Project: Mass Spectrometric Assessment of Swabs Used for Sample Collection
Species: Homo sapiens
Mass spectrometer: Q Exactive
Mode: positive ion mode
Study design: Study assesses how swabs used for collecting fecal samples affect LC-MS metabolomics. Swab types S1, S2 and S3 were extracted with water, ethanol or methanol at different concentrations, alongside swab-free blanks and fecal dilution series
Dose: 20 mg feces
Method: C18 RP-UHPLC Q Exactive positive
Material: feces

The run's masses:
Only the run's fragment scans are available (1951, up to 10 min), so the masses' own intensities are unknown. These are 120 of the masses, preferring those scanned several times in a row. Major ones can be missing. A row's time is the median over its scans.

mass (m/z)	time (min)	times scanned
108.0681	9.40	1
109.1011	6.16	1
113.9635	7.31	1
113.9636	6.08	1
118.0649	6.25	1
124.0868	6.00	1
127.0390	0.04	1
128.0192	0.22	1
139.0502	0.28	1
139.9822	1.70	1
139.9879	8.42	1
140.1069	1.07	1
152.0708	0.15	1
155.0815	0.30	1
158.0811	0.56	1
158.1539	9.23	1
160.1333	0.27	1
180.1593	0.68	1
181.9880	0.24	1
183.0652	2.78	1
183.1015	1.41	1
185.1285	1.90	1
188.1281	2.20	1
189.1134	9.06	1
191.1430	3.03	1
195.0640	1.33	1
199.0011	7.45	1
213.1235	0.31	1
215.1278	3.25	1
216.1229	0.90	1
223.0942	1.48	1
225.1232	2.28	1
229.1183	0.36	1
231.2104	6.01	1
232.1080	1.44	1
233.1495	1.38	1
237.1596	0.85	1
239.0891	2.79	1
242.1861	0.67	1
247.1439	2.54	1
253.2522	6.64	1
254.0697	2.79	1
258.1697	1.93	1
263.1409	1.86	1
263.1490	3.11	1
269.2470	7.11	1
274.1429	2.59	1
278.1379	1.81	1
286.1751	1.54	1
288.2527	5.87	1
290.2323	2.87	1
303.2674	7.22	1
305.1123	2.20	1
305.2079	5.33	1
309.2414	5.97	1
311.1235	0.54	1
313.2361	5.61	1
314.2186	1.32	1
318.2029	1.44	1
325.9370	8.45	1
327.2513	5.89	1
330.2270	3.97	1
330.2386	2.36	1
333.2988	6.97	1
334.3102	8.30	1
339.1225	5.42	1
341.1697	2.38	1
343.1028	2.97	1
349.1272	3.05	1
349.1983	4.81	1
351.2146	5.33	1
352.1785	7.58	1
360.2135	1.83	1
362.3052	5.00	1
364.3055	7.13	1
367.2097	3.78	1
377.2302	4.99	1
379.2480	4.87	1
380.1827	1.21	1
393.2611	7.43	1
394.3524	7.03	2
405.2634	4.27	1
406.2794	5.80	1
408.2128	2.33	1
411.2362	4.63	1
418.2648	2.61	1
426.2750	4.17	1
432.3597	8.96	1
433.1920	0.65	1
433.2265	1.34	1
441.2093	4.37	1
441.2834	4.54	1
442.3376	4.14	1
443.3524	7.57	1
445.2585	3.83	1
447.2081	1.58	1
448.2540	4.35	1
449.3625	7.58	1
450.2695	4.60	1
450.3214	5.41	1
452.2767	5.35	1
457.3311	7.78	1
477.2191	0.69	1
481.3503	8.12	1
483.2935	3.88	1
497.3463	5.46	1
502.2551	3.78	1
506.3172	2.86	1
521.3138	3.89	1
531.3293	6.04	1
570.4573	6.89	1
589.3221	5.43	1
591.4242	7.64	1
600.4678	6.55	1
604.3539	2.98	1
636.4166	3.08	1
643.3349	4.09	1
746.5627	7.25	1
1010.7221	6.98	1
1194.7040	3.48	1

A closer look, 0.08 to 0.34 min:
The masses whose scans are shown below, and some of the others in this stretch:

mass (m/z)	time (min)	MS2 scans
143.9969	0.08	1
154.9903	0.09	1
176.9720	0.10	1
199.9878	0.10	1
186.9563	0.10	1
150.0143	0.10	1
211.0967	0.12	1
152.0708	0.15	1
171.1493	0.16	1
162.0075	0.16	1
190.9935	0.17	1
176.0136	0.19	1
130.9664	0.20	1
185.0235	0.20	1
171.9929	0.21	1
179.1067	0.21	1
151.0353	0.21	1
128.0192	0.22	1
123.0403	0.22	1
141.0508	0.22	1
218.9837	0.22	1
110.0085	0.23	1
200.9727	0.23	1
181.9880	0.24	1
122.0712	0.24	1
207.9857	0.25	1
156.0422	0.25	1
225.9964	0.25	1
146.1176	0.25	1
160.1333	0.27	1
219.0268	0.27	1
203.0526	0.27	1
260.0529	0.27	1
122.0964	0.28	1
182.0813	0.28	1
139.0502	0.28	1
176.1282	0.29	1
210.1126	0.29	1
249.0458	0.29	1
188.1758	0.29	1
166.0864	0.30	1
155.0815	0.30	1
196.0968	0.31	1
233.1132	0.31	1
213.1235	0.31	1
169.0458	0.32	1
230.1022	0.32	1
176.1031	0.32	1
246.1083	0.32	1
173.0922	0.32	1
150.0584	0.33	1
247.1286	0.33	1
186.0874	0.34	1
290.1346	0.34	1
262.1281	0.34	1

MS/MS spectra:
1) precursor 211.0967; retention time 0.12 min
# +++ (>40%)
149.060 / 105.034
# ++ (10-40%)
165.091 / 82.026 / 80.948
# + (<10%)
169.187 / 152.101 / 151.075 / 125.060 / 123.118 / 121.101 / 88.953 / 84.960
Likely formula C11H14O4 ([M+H]+, ion C11H15O4+). Confidence 0.96. Class: Benzene and substituted derivatives.
Candidates for C11H14O4 [M+H]+, with the chance of each: 2-(2-Hydroxyethoxy)ethyl benzoate, O=C(OCCOCCO)c1ccccc1: 0.59; other: 0.41
Assigned peaks: 165.091 C10H13O2+ (loss of CH2O2); 151.075 C9H11O2+ (loss of C2H4O2); 149.060 C9H9O2+ (loss of C2H6O2); 125.060 C7H9O2+ (loss of C4H6O2); 121.101 C9H13+ (loss of C2H2O4); 105.034 C7H5O+

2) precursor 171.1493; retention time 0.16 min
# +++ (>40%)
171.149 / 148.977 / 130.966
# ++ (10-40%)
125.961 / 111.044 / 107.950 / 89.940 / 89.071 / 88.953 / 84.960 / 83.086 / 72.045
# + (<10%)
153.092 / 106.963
Tentative composition C9H19N2O+. Much of the strong signal is not assigned to this ion.

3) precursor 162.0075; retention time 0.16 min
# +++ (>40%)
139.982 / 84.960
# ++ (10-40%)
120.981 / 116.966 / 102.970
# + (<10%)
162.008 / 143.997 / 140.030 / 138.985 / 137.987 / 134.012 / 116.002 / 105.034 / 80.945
Reads as inorganic or metal-containing ion. Confidence 0.80.

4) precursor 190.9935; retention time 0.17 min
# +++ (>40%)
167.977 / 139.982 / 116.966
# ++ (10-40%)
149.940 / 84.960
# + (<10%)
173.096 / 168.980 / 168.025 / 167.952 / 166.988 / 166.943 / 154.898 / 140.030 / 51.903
Reads as inorganic or metal-containing ion. Confidence 0.80.

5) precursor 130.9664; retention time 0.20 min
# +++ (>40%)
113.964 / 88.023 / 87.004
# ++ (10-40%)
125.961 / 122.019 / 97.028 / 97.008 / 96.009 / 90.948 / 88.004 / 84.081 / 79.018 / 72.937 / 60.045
Likely iron adduct ion: FeC2H5NO2+. Confidence 0.97.

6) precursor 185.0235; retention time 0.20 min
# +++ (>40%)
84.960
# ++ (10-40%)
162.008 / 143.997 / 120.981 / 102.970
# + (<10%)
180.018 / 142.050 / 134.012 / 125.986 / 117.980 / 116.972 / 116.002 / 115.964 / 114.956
Likely calcium adduct ion: CaC5H9N2O3+. Confidence 0.93.

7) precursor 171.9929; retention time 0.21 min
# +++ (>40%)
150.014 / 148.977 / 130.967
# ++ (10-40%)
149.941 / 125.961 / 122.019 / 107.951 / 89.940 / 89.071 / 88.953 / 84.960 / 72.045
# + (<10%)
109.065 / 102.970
Reads as inorganic or metal-containing ion. Confidence 0.80.

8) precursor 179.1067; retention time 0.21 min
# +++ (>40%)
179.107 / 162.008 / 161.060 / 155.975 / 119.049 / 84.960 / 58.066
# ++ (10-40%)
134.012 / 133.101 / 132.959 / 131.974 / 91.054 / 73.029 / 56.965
Likely formula C11H14O2 ([M+H]+, ion C11H15O2+).

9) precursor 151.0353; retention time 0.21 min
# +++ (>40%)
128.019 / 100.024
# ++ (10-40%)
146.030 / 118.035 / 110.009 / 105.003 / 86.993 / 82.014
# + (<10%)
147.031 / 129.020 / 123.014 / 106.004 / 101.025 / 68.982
Likely magnesium adduct ion: MgC5H7N2O2+. Confidence 0.79.

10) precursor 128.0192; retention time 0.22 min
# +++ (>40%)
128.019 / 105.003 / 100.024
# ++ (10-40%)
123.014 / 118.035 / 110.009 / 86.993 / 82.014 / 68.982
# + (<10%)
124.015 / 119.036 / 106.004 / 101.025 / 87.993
Likely magnesium adduct ion: MgC3H6NO3+. Confidence 0.73.

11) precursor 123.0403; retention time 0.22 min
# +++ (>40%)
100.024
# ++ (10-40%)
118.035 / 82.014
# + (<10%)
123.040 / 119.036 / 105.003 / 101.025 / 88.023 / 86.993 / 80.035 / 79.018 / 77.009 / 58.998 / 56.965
Likely magnesium adduct ion: MgC4H7N2O+. Confidence 0.89.

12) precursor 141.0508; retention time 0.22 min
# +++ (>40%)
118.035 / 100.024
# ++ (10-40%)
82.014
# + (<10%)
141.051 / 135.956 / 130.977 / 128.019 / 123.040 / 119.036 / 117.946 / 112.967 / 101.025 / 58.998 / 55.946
Likely magnesium adduct ion: MgC4H9N2O2+. Confidence 0.76.

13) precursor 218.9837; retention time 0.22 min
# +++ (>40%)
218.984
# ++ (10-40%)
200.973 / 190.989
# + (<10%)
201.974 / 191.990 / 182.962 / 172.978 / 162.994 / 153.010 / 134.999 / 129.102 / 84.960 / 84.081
Tentative composition C7H4N2NaO3S+. The call may need more than this one scan. Confidence 0.69.
Assigned peaks: 218.984 C7H4N2NaO3S+ (precursor); 190.989 C6H4N2NaO2S+ (loss of CO); 162.994 C5H4N2NaOS+ (loss of C2O2); 134.999 C4H4N2NaS+ (loss of C3O3)

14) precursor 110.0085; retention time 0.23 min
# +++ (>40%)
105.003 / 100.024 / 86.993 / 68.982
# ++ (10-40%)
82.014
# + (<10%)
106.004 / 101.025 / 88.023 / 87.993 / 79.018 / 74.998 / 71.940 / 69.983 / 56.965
Likely magnesium adduct ion: MgC3H4NO2+. Confidence 0.96.

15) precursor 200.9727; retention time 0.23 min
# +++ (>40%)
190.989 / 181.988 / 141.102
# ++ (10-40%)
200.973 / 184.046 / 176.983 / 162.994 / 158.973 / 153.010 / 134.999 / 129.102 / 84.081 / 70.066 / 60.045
Likely calcium adduct ion: CaC8H3NO3+. This scan alone may not settle the call. Confidence 0.91.

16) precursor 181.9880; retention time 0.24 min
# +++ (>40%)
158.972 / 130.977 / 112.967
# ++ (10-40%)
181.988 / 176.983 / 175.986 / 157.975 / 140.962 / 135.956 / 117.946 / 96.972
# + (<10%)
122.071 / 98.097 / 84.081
Reads as inorganic or metal-containing ion. Confidence 0.80.

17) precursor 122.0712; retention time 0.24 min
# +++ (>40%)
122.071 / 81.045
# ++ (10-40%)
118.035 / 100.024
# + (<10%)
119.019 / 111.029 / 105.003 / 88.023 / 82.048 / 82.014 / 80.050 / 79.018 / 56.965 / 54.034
Ion formula C6H8N3+; adduct and structure open. Confidence 1.00.
Assigned peaks: 122.071 C6H8N3+ (precursor); 81.045 C4H5N2+ (loss of C2H3N); 80.050 C5H6N+ (loss of CH2N2); 54.034 C3H4N+ (loss of C3H4N2)

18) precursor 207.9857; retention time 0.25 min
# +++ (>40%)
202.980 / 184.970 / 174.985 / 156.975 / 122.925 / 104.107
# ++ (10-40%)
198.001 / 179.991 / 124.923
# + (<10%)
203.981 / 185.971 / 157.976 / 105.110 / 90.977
Reads as inorganic or metal-containing ion. Confidence 0.80.

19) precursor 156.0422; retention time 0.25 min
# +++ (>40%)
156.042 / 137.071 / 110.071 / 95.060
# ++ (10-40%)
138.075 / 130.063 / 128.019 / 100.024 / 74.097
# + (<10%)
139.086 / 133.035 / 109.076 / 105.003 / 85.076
Tentative composition C3H11NO4P+. The call may need more than this one scan. Much of the strong signal is not assigned to this ion.

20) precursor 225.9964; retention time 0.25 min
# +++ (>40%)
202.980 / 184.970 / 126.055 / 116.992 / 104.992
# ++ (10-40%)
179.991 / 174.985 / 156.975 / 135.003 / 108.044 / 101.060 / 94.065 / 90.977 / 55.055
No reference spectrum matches. Formula: undetermined. Mass differences fit CH2O2 to 179.991.

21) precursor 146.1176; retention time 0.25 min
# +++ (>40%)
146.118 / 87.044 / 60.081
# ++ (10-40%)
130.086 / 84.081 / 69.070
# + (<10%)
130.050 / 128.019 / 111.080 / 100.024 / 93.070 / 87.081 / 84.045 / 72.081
Ion formula C7H16NO2+; adduct and structure open. Confidence 1.00.
Assigned peaks: 146.118 C7H16NO2+ (precursor); 130.086 C6H12NO2+ (loss of CH4); 111.080 C7H11O+ (loss of H2O + NH3); 93.070 C7H9+ (loss of 2 H2O + NH3); 87.081 C5H11O+ (loss of C2H5NO); 87.044 C4H7O2+ (loss of C3H9N); 84.081 C5H10N+ (loss of C2H6O2); 84.045 C4H6NO+; 72.081 C4H10N+ (loss of C3H6O2); 69.070 C5H9+ (loss of C2H7NO2); 60.081 C3H10N+ (loss of C4H6O2)

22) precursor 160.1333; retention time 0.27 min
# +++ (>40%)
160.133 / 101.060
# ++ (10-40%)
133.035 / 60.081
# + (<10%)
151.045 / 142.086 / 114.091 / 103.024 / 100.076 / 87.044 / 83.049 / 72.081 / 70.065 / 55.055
Ion formula C8H18NO2+; adduct and structure open. Confidence 1.00.
Assigned peaks: 160.133 C8H18NO2+ (precursor); 114.091 C6H12NO+ (loss of C2H6O); 101.060 C5H9O2+ (loss of C3H9N); 100.076 C5H10NO+ (loss of C3H8O); 87.044 C4H7O2+ (loss of C4H11N); 83.049 C5H7O+; 72.081 C4H10N+ (loss of C4H8O2); 70.065 C4H8N+ (loss of C4H10O2); 60.081 C3H10N+; 55.055 C4H7+

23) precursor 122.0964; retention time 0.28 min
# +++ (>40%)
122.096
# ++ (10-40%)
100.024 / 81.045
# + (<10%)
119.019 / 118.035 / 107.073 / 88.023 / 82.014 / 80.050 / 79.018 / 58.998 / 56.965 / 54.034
Tentative composition C8H12N+. The call may need more than this one scan.

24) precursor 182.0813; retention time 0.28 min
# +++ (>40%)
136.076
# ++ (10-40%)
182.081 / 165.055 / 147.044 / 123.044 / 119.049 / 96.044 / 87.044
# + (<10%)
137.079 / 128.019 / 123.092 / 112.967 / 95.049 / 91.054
Putatively Tyrosine (C9H11NO3, [M+H]+): NC(Cc1ccc(O)cc1)C(=O)O No standard was run, so an isomer is possible. Compound class: Carboxylic acids and derivatives.
Assigned peaks: 182.081 C9H12NO3+ (precursor); 165.055 C9H9O3+ (loss of NH3); 147.044 C9H7O2+ (loss of H2O + NH3); 136.076 C8H10NO+ (loss of CH2O2); 123.044 C7H7O2+ (loss of C2H5NO); 119.049 C8H7O+ (loss of CH5NO2); 95.049 C6H7O+ (loss of C3H5NO2); 91.054 C7H7+ (loss of C2H5NO3)

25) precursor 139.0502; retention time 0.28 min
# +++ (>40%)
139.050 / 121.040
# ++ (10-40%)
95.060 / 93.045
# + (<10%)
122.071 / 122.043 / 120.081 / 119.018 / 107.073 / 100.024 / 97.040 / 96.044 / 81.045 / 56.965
[M+H]+, C6H6N2O2, O=C(O)C=Cc1c[nH]cn1, Urocanic acid [level 2] A positional isomer or stereoisomer could give the same spectrum. Compound class: Organoheterocyclic compounds / Azoles.
Assigned peaks: 139.050 C6H7N2O2+ (precursor); 121.040 C6H5N2O+ (loss of H2O); 97.040 C4H5N2O+ (loss of C2H2O); 95.060 C5H7N2+ (loss of CO2); 93.045 C5H5N2+ (loss of CH2O2)

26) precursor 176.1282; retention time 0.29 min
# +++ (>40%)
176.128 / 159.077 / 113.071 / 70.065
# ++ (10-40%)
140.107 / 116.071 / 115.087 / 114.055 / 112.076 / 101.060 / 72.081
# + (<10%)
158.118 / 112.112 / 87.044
Likely formula C8H17NO3 ([M+H]+, ion C8H18NO3+).

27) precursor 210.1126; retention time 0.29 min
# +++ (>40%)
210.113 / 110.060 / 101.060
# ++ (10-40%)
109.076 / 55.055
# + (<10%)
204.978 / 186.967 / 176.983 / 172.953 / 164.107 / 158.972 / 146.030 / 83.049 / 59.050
Likely formula C11H15NO3 ([M+H]+, ion C11H16NO3+). Confidence 0.77.
Assigned peaks: 210.113 C11H16NO3+ (precursor); 164.107 C10H14NO+ (loss of CH2O2); 110.060 C6H8NO+; 101.060 C5H9O2+; 83.049 C5H7O+; 59.050 C3H7O+; 55.055 C4H7+

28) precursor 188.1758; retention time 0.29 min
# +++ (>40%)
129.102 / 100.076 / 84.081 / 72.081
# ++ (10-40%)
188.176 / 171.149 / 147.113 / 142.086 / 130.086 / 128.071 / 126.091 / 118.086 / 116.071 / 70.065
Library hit: N1-Acetylspermidine; C9H21N3O; [M+H]+; C(CCCN)NCCCNC(C)=O. (Organic acids and derivatives > Carboximidic acids and derivatives).
Assigned peaks: 188.176 C9H22N3O+ (precursor); 171.149 C9H19N2O+ (loss of NH3); 129.102 C6H13N2O+ from *CNCCCNC(C)=O; 100.076 C5H10NO+ from *CCCNC(C)=O; 84.081 C5H10N+; 72.081 C4H10N+ from *CCCCN; 70.065 C4H8N+

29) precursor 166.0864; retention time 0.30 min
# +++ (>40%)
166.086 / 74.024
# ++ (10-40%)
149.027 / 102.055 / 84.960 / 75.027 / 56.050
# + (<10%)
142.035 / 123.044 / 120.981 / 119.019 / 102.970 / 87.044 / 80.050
Ion formula C9H12NO2+; adduct and structure open. Confidence 0.96.
Assigned peaks: 166.086 C9H12NO2+ (precursor); 123.044 C7H7O2+ (loss of C2H5N); 102.055 C4H8NO2+ (loss of C5H4); 87.044 C4H7O2+ (loss of C5H5N); 80.050 C5H6N+ (loss of C4H6O2); 74.024 C2H4NO2+ (loss of C7H8); 56.050 C3H6N+

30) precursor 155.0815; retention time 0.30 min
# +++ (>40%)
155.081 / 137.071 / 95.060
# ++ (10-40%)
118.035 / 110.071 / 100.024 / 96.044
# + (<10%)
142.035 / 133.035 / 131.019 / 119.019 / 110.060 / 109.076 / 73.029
Likely formula C7H10N2O2 ([M+H]+, ion C7H11N2O2+). Confidence 0.93.
Candidates for C7H10N2O2 [M+H]+, with the chance of each: 3-(1-methylimidazol-4-yl)propanoic acid, Cn1cnc(CCC(=O)O)c1: 0.10; other: 0.90
Assigned peaks: 155.081 C7H11N2O2+ (precursor); 137.071 C7H9N2O+ (loss of H2O); 110.060 C6H8NO+ (loss of CH3NO); 109.076 C6H9N2+ (loss of CH2O2); 96.044 C5H6NO+ (loss of C2H5NO); 95.060 C5H7N2+ (loss of C2H4O2); 73.029 C3H5O2+ (loss of C4H6N2)

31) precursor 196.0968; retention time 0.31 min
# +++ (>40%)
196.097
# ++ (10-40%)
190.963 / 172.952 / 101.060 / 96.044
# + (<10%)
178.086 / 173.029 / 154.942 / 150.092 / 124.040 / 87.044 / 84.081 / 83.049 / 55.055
Ion formula C10H14NO3+; adduct and structure open. Confidence 0.99.
Assigned peaks: 196.097 C10H14NO3+ (precursor); 178.086 C10H12NO2+ (loss of H2O); 150.092 C9H12NO+ (loss of CH2O2); 124.040 C6H6NO2+ (loss of C4H8O); 101.060 C5H9O2+ (loss of C5H5NO); 96.044 C5H6NO+; 87.044 C4H7O2+; 84.081 C5H10N+; 83.049 C5H7O+; 55.055 C4H7+

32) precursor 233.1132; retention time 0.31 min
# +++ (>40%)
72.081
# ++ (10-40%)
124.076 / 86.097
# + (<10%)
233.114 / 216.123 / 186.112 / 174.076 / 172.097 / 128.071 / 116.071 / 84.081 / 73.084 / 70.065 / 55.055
Ion formula C9H17N2O5+; adduct and structure open. Another ion of the same compound would help confirm this. Confidence 0.91.
Assigned peaks: 233.114 C9H17N2O5+ (precursor); 124.076 C7H10NO+; 86.097 C5H12N+; 72.081 C4H10N+; 70.065 C4H8N+; 55.055 C4H7+

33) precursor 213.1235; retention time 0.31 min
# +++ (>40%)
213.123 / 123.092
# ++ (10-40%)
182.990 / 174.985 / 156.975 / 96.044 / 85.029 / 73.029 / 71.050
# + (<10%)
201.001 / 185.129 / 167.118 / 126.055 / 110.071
Likely formula C10H16N2O3 ([M+H]+, ion C10H17N2O3+). Confidence 0.78.
Candidates for C10H16N2O3 [M+H]+, with the chance of each: Pro-Pro, O=C(O)C1CCCN1C(=O)C1CCCN1: 0.12; other: 0.88
Assigned peaks: 213.123 C10H17N2O3+ (precursor); 185.129 C9H17N2O2+ (loss of CO); 167.118 C9H15N2O+ (loss of CH2O2); 126.055 C6H8NO2+ (loss of C4H9NO); 123.092 C7H11N2+ (loss of C3H6O3); 96.044 C5H6NO+; 85.029 C4H5O2+; 73.029 C3H5O2+; 71.050 C4H7O+

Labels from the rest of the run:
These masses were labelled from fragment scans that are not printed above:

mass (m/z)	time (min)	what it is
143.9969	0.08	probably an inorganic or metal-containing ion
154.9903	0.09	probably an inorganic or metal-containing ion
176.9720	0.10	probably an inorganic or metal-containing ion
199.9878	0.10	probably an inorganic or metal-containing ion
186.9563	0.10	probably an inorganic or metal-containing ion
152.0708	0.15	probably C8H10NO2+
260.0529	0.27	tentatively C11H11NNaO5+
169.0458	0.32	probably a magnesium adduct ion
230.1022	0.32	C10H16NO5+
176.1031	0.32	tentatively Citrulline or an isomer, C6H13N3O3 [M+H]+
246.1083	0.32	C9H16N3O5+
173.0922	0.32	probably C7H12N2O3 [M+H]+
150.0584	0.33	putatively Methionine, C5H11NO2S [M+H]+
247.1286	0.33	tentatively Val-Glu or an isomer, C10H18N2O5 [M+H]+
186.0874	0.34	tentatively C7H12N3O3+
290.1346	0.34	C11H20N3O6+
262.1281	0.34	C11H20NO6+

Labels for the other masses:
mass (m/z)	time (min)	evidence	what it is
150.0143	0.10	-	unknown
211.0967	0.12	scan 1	probably C11H14O4 [M+H]+
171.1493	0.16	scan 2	tentatively C9H19N2O+ (the spectrum may be mixed)
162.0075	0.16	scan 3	probably an inorganic or metal-containing ion
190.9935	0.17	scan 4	probably an inorganic or metal-containing ion
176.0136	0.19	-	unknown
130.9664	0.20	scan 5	probably an iron adduct ion
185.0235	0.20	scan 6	probably a calcium adduct ion
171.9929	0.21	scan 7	probably an inorganic or metal-containing ion
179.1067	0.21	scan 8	probably C11H14O2 [M+H]+
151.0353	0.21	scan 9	probably a magnesium adduct ion
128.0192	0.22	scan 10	probably a magnesium adduct ion
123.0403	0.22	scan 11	probably a magnesium adduct ion
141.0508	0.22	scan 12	probably a magnesium adduct ion
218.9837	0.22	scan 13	tentatively C7H4N2NaO3S+
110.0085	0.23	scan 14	probably a magnesium adduct ion
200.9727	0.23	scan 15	probably a calcium adduct ion
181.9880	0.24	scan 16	probably an inorganic or metal-containing ion
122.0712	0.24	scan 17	C6H8N3+
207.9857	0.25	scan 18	probably an inorganic or metal-containing ion
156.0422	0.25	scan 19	tentatively C3H11NO4P+ (the spectrum may be mixed)
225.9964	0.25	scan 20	unknown
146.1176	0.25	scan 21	C7H16NO2+
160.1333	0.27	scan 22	C8H18NO2+
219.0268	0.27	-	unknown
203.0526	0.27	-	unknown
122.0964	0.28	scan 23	tentatively C8H12N+
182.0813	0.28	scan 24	putatively Tyrosine, C9H11NO3 [M+H]+
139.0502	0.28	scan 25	putatively Urocanic acid, C6H6N2O2 [M+H]+
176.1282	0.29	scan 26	probably C8H17NO3 [M+H]+
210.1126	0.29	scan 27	probably C11H15NO3 [M+H]+
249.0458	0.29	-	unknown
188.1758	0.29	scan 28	putatively N1-Acetylspermidine, C9H21N3O [M+H]+
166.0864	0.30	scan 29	C9H12NO2+
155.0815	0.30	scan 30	probably C7H10N2O2 [M+H]+
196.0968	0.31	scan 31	C10H14NO3+
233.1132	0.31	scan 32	probably C9H17N2O5+
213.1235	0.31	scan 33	probably C10H16N2O3 [M+H]+